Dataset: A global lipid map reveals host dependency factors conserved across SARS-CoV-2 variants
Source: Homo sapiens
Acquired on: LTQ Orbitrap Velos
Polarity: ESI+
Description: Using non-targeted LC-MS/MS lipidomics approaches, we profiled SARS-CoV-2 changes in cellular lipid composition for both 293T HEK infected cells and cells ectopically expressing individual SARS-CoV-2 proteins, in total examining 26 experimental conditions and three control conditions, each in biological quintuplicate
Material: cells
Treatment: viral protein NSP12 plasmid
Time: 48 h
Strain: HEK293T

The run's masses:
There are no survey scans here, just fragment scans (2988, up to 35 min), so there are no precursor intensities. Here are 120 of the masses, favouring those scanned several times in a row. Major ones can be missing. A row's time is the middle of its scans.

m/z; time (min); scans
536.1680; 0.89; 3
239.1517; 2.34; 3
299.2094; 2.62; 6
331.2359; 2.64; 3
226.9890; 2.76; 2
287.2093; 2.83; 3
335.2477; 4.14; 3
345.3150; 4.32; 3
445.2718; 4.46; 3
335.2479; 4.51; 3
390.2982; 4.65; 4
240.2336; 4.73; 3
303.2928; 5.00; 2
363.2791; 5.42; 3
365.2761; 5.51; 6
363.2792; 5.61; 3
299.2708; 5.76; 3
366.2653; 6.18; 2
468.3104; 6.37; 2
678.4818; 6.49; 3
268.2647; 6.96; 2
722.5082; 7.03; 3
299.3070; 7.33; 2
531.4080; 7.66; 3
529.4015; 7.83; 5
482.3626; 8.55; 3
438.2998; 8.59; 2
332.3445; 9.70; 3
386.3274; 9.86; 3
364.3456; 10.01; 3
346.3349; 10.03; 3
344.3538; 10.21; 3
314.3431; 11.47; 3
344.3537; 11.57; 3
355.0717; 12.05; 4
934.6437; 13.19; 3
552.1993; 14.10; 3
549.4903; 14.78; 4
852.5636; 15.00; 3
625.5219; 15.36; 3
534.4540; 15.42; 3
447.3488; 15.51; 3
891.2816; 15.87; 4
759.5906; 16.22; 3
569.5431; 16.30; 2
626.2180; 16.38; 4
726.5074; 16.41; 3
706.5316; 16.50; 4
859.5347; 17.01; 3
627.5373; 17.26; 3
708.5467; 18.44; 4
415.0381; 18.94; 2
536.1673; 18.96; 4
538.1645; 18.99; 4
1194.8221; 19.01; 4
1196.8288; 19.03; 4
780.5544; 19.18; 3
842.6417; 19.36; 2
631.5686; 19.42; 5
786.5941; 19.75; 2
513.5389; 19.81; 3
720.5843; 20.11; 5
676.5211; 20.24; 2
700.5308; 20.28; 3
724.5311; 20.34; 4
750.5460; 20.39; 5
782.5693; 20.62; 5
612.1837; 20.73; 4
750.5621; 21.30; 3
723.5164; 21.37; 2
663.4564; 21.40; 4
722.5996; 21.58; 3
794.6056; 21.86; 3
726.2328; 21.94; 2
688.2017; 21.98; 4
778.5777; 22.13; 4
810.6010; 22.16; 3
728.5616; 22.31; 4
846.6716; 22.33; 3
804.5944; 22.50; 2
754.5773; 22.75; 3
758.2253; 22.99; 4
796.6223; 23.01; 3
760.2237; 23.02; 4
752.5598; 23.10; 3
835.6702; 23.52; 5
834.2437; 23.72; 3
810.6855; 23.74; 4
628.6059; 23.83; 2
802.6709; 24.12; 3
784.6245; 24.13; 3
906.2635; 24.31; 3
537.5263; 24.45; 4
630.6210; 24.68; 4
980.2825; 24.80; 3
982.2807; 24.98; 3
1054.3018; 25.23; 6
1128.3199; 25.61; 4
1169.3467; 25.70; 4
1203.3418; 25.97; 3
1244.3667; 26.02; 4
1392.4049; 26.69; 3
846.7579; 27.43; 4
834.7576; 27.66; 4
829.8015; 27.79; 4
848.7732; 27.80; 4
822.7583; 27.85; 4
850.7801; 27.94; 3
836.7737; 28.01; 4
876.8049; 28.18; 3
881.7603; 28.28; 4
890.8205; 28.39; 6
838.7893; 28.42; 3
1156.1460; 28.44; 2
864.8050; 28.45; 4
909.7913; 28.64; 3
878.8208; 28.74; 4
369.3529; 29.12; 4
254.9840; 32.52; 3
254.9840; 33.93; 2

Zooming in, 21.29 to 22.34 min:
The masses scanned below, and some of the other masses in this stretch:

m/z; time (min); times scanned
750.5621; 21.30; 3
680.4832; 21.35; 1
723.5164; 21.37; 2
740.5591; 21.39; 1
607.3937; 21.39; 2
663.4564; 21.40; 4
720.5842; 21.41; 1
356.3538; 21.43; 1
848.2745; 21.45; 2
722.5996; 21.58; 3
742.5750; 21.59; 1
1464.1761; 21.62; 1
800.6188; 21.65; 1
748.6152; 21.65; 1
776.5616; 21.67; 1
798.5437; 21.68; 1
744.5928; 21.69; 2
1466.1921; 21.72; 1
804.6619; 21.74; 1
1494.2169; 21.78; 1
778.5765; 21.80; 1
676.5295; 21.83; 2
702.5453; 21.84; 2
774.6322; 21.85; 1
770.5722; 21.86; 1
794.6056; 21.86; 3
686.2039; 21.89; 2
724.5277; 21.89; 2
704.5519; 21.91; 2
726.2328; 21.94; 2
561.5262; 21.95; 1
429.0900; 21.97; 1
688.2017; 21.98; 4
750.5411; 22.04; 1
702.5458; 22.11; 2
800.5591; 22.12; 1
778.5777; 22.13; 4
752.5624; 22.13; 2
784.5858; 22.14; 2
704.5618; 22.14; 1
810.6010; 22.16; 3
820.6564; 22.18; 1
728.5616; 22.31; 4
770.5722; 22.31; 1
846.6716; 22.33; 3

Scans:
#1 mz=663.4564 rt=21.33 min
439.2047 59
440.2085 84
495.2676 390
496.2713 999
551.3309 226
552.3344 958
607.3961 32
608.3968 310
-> Likely Tris(2,4-di-tert-butylphenyl)phosphate, CC(C)(C)c1ccc(OP(=O)(Oc2ccc(C(C)(C)C)cc2C(C)(C)C)Oc2ccc(C(C)(C)C)cc2C(C)(C)C)c(C(C)(C)C)c1 (C42H63O4P, [M+H]+).

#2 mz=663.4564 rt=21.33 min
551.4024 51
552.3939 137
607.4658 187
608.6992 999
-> Ion formula C42H64O4P+; adduct and structure open. This scan alone may not settle the call. Much of the strong signal is not assigned to this ion.

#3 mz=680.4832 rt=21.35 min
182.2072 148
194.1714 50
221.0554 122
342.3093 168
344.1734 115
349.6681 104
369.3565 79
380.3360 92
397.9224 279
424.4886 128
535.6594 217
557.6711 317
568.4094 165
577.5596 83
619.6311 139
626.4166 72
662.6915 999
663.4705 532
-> Appears at about the same time as scan 1, and together they fit one molecule, C42H63O4P, as [M+H]+ there and [M+NH4]+ here. The ion is then C42H67NO4P+.

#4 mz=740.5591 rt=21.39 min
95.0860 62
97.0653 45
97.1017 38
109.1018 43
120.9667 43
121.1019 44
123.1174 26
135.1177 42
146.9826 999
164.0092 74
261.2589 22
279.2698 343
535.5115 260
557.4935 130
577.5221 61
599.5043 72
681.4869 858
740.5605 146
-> C40H80NNaO7P+; most likely C40H80NO7P as [M+Na]+. No structure assigned. Estimated probability 0.88.
Peak formulas, by exact mass: 95.0860: C7H11+; 97.0653: C6H9O+; 109.1018: C8H13+; 121.1019: C9H13+; 135.1177: C10H15+; 146.9826: C2H5NaO4P+; 164.0092: C2H8NNaO4P+; 279.2698: C19H35O+; 535.5115: C35H67O3+; 557.4935: C35H66NaO3+; 577.5221: C37H69O4+; 681.4869: C37H71NaO7P+ (C3H9N lost); 740.5605: C40H80NNaO7P+ (precursor)

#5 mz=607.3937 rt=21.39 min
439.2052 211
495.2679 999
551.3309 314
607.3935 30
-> C38H56O4P+; most likely C38H55O4P as [M+H]+. No structure assigned. Estimated probability 0.88.
Peak formulas, by exact mass: 439.2052: C26H32O4P+; 495.2679: C30H40O4P+; 551.3309: C34H48O4P+ (C4H8 lost); 607.3935: C38H56O4P+ (precursor)
Ranked candidates for C38H55O4P [M+H]+: CC(C)(C)c1ccc(OP(=O)(Oc2ccc(C(C)(C)C)cc2C(C)(C)C)Oc2ccc(C(C)(C)C)cc2C(C)(C)C)cc1 (in silico): 0.16; (2-tert-butylphenyl) bis(2,4-ditert-butylphenyl) phosphate, CC(C)(C)c1ccc(OP(=O)(Oc2ccccc2C(C)(C)C)Oc2ccc(C(C)(C)C)cc2C(C)(C)C)c(C(C)(C)C)c1: 0.04; other: 0.80

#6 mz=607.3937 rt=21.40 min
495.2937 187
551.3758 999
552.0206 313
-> Ion formula probably C38H56O4P+. This scan alone may not settle the call. Much of the strong signal is not assigned to this ion.

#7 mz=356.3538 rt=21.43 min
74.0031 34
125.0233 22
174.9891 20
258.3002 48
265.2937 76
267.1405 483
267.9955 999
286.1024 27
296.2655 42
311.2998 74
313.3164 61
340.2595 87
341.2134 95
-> Ion formula C22H46NO2+; adduct and structure open. Much of the strong signal is not assigned to this ion.

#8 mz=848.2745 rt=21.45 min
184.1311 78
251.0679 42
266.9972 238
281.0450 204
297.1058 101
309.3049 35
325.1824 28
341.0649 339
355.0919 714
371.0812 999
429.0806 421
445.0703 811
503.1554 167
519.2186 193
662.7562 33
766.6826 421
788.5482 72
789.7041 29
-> Reads as siloxane background ion. This scan alone may not settle the call. Estimated probability 0.93.

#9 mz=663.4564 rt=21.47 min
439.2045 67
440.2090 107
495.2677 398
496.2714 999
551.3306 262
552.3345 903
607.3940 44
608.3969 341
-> Likely Tris(2,4-di-tert-butylphenyl)phosphate, CC(C)(C)c1ccc(OP(=O)(Oc2ccc(C(C)(C)C)cc2C(C)(C)C)Oc2ccc(C(C)(C)C)cc2C(C)(C)C)c(C(C)(C)C)c1 (C42H63O4P, [M+H]+).

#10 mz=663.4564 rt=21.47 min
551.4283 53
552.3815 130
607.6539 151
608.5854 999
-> Ion formula C42H64O4P+; adduct and structure open. This scan alone may not settle the call. Much of the strong signal is not assigned to this ion.

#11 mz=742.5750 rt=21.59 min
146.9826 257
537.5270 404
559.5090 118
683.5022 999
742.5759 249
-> C40H82NNaO7P+; most likely C40H82NO7P as [M+Na]+. No structure assigned. Estimated probability 0.95. Class: Glycerophospholipids.
Peak formulas, by exact mass: 146.9826: C2H5NaO4P+; 537.5270: C35H69O3+; 559.5090: C35H68NaO3+; 683.5022: C37H73NaO7P+ (C3H9N lost); 742.5759: C40H82NNaO7P+ (precursor)

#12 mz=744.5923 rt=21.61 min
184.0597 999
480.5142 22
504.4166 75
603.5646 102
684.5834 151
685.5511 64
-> Ion formula probably C42H83NO7P+. This scan alone may not settle the call.

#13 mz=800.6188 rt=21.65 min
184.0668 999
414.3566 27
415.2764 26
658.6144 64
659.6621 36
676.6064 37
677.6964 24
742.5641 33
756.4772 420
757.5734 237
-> Ion formula C45H87NO8P+; adduct and structure open. This scan alone may not settle the call. Much of the strong signal is not assigned to this ion.

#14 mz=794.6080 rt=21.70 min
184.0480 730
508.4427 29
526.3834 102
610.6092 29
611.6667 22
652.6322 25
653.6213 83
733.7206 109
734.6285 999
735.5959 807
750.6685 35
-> Ion formula probably C46H85NO7P+. This scan alone may not settle the call.

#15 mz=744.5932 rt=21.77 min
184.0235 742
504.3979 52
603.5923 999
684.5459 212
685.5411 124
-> Ion formula probably C42H83NO7P+. This scan alone may not settle the call.

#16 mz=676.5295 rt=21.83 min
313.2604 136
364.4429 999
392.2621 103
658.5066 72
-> Ion formula C37H75NO7P+; adduct and structure open. This scan alone may not settle the call. Much of the strong signal is not assigned to this ion.

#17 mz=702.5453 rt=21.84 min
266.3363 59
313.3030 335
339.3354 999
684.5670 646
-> Ion formula probably C39H77NO7P+. This scan alone may not settle the call. Much of the strong signal is not assigned to this ion.

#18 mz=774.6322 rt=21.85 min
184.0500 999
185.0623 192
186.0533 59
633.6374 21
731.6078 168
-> Ion formula probably C44H87NO7P+. What was isolated is the M+2 isotope of that ion. Estimated probability 0.56.

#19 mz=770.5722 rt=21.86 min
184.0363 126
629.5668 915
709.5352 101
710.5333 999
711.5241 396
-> Ion formula probably C43H81NO8P+. Estimated probability 0.63.
Peak formulas, by exact mass: 629.5668: C38H78O4P+; 711.5241: C40H74NO7P+•

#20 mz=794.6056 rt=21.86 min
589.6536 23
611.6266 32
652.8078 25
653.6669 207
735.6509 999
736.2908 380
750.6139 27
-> Ion formula probably C46H85NO7P+. Much of the strong signal is not assigned to this ion.

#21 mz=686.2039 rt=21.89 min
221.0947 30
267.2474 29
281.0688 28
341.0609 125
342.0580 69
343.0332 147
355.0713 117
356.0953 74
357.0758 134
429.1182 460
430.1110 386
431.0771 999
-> Reads as siloxane background ion. This scan alone may not settle the call. Estimated probability 0.93.

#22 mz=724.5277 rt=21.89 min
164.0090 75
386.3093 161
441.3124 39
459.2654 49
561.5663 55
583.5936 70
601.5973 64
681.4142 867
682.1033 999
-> Ion formula C39H76NNaO7P+; adduct and structure open. This scan alone may not settle the call. Much of the strong signal is not assigned to this ion.

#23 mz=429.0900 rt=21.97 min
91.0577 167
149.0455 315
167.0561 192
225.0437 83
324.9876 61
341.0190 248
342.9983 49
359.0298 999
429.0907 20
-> Reads as siloxane background ion. Estimated probability 0.95.

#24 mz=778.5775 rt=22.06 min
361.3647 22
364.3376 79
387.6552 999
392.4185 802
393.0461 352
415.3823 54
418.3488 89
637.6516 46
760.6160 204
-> Ion formula probably C45H81NO7P+. Much of the strong signal is not assigned to this ion.

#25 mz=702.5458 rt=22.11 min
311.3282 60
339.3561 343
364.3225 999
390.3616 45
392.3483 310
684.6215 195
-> Ion formula probably C39H77NO7P+. This scan alone may not settle the call. Estimated probability 0.80.
Peak formulas, by exact mass: 364.3225: C23H42NO2+

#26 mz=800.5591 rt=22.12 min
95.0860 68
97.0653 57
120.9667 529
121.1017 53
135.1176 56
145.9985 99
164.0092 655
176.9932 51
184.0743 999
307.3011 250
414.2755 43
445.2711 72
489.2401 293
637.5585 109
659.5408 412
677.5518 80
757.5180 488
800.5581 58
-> Ion formula probably C45H80NNaO7P+. Estimated probability 0.74. Class: Glycerophospholipids.
Peak formulas, by exact mass: 95.0860: C7H11+; 97.0653: C6H9O+; 121.1017: C9H13+; 135.1176: C10H15+; 145.9985: C2H6NNaO3P+; 164.0092: C2H8NNaO4P+; 176.9932: C3H7NaO5P+; 307.3011: C21H39O+; 414.2755: C20H42NNaO4P+; 445.2711: C21H43NaO6P+; 489.2401: C25H39NaO6P+; 637.5585: C43H73O3+; 757.5180: C43H75NaO7P+ (C2H5N lost); 800.5581: C45H80NNaO7P+ (precursor)

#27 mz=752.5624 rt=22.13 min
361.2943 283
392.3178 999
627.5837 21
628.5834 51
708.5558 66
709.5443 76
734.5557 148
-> Ion formula probably C43H79NO7P+. This scan alone may not settle the call. Estimated probability 0.85.
Peak formulas, by exact mass: 392.3178: C24H42NO3+

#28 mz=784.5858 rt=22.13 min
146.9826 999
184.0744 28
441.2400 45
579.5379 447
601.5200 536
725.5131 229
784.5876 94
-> Ion formula probably C42H84NNaO8P+. Estimated probability 0.63.
Peak formulas, by exact mass: 146.9826: C2H5NaO4P+; 441.2400: C21H39NaO6P+; 579.5379: C37H71O4+; 725.5131: C39H75NaO8P+ (C3H9N lost); 784.5876: C42H84NNaO8P+ (precursor)

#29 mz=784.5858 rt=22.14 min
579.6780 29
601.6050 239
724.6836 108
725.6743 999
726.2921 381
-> Ion formula probably C42H84NNaO8P+. This scan alone may not settle the call. Much of the strong signal is not assigned to this ion.

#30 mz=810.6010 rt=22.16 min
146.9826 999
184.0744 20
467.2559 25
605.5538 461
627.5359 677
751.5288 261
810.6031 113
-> Ion formula C44H86NNaO8P+; adduct and structure open. This scan alone may not settle the call. Estimated probability 0.92.
Peak formulas, by exact mass: 146.9826: C2H5NaO4P+; 605.5538: C39H73O4+; 751.5288: C41H77NaO8P+ (C3H9N lost); 810.6031: C44H86NNaO8P+ (precursor)

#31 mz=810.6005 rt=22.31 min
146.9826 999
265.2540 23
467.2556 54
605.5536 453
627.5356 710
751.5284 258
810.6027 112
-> Ion formula probably C44H86NNaO8P+. This scan alone may not settle the call. Estimated probability 0.87.
Peak formulas, by exact mass: 146.9826: C2H5NaO4P+; 467.2556: C23H41NaO6P+; 605.5536: C39H73O4+; 751.5284: C41H77NaO8P+ (C3H9N lost); 810.6027: C44H86NNaO8P+ (precursor)

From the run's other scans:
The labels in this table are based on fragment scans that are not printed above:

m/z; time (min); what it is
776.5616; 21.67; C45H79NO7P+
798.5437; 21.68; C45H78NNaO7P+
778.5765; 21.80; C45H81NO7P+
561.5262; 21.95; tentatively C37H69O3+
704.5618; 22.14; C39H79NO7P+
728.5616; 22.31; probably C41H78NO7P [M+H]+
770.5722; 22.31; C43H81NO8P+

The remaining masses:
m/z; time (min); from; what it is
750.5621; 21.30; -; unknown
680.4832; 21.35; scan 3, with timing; probably [M+NH4]+ of the molecule that gives 663.4564 (likely Tris(2,4-di-tert-butylphenyl)phosphate), usually a lab contaminant
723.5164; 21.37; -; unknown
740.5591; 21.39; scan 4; probably C40H80NO7P [M+Na]+
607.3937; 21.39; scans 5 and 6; probably C38H55O4P [M+H]+
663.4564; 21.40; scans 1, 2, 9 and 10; likely Tris(2,4-di-tert-butylphenyl)phosphate, C42H63O4P [M+H]+, usually a lab contaminant
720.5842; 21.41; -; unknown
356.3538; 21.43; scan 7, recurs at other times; probably C22H46NO2+ (the spectrum may be mixed) (perhaps background, or a peak's tail)
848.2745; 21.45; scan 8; probably a siloxane background ion
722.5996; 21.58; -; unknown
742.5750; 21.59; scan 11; probably C40H82NO7P [M+Na]+
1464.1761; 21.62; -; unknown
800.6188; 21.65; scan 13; probably C45H87NO8P+ (the spectrum may be mixed)
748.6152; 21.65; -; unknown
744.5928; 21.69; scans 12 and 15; tentatively C42H83NO7P+
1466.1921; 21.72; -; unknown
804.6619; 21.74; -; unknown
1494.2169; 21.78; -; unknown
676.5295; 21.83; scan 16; probably C37H75NO7P+ (the spectrum may be mixed)
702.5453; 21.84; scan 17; tentatively C39H77NO7P+ (the spectrum may be mixed)
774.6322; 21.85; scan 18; perhaps an isotope peak of C44H87NO7P+
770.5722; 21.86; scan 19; tentatively C43H81NO8P+
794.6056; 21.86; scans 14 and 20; tentatively C46H85NO7P+
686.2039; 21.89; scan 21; probably a siloxane background ion
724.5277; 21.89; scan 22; probably C39H76NNaO7P+ (the spectrum may be mixed)
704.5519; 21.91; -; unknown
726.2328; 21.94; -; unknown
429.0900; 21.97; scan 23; probably a siloxane background ion
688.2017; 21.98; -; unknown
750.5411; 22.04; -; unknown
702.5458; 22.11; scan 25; tentatively C39H77NO7P+
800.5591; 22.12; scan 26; tentatively C45H80NNaO7P+
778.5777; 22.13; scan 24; tentatively C45H81NO7P+ (the spectrum may be mixed)
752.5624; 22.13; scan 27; tentatively C43H79NO7P+
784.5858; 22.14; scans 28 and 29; tentatively C42H84NNaO8P+
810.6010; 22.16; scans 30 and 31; probably C44H86NNaO8P+
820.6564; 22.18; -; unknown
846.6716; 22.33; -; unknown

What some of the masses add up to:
- At 21.40 min, 2 masses probably come from one molecule, likely Tris(2,4-di-tert-butylphenyl)phosphate (C42H63O4P), usually a lab contaminant: 663.4564 [M+H]+ and 680.4832 [M+NH4]+.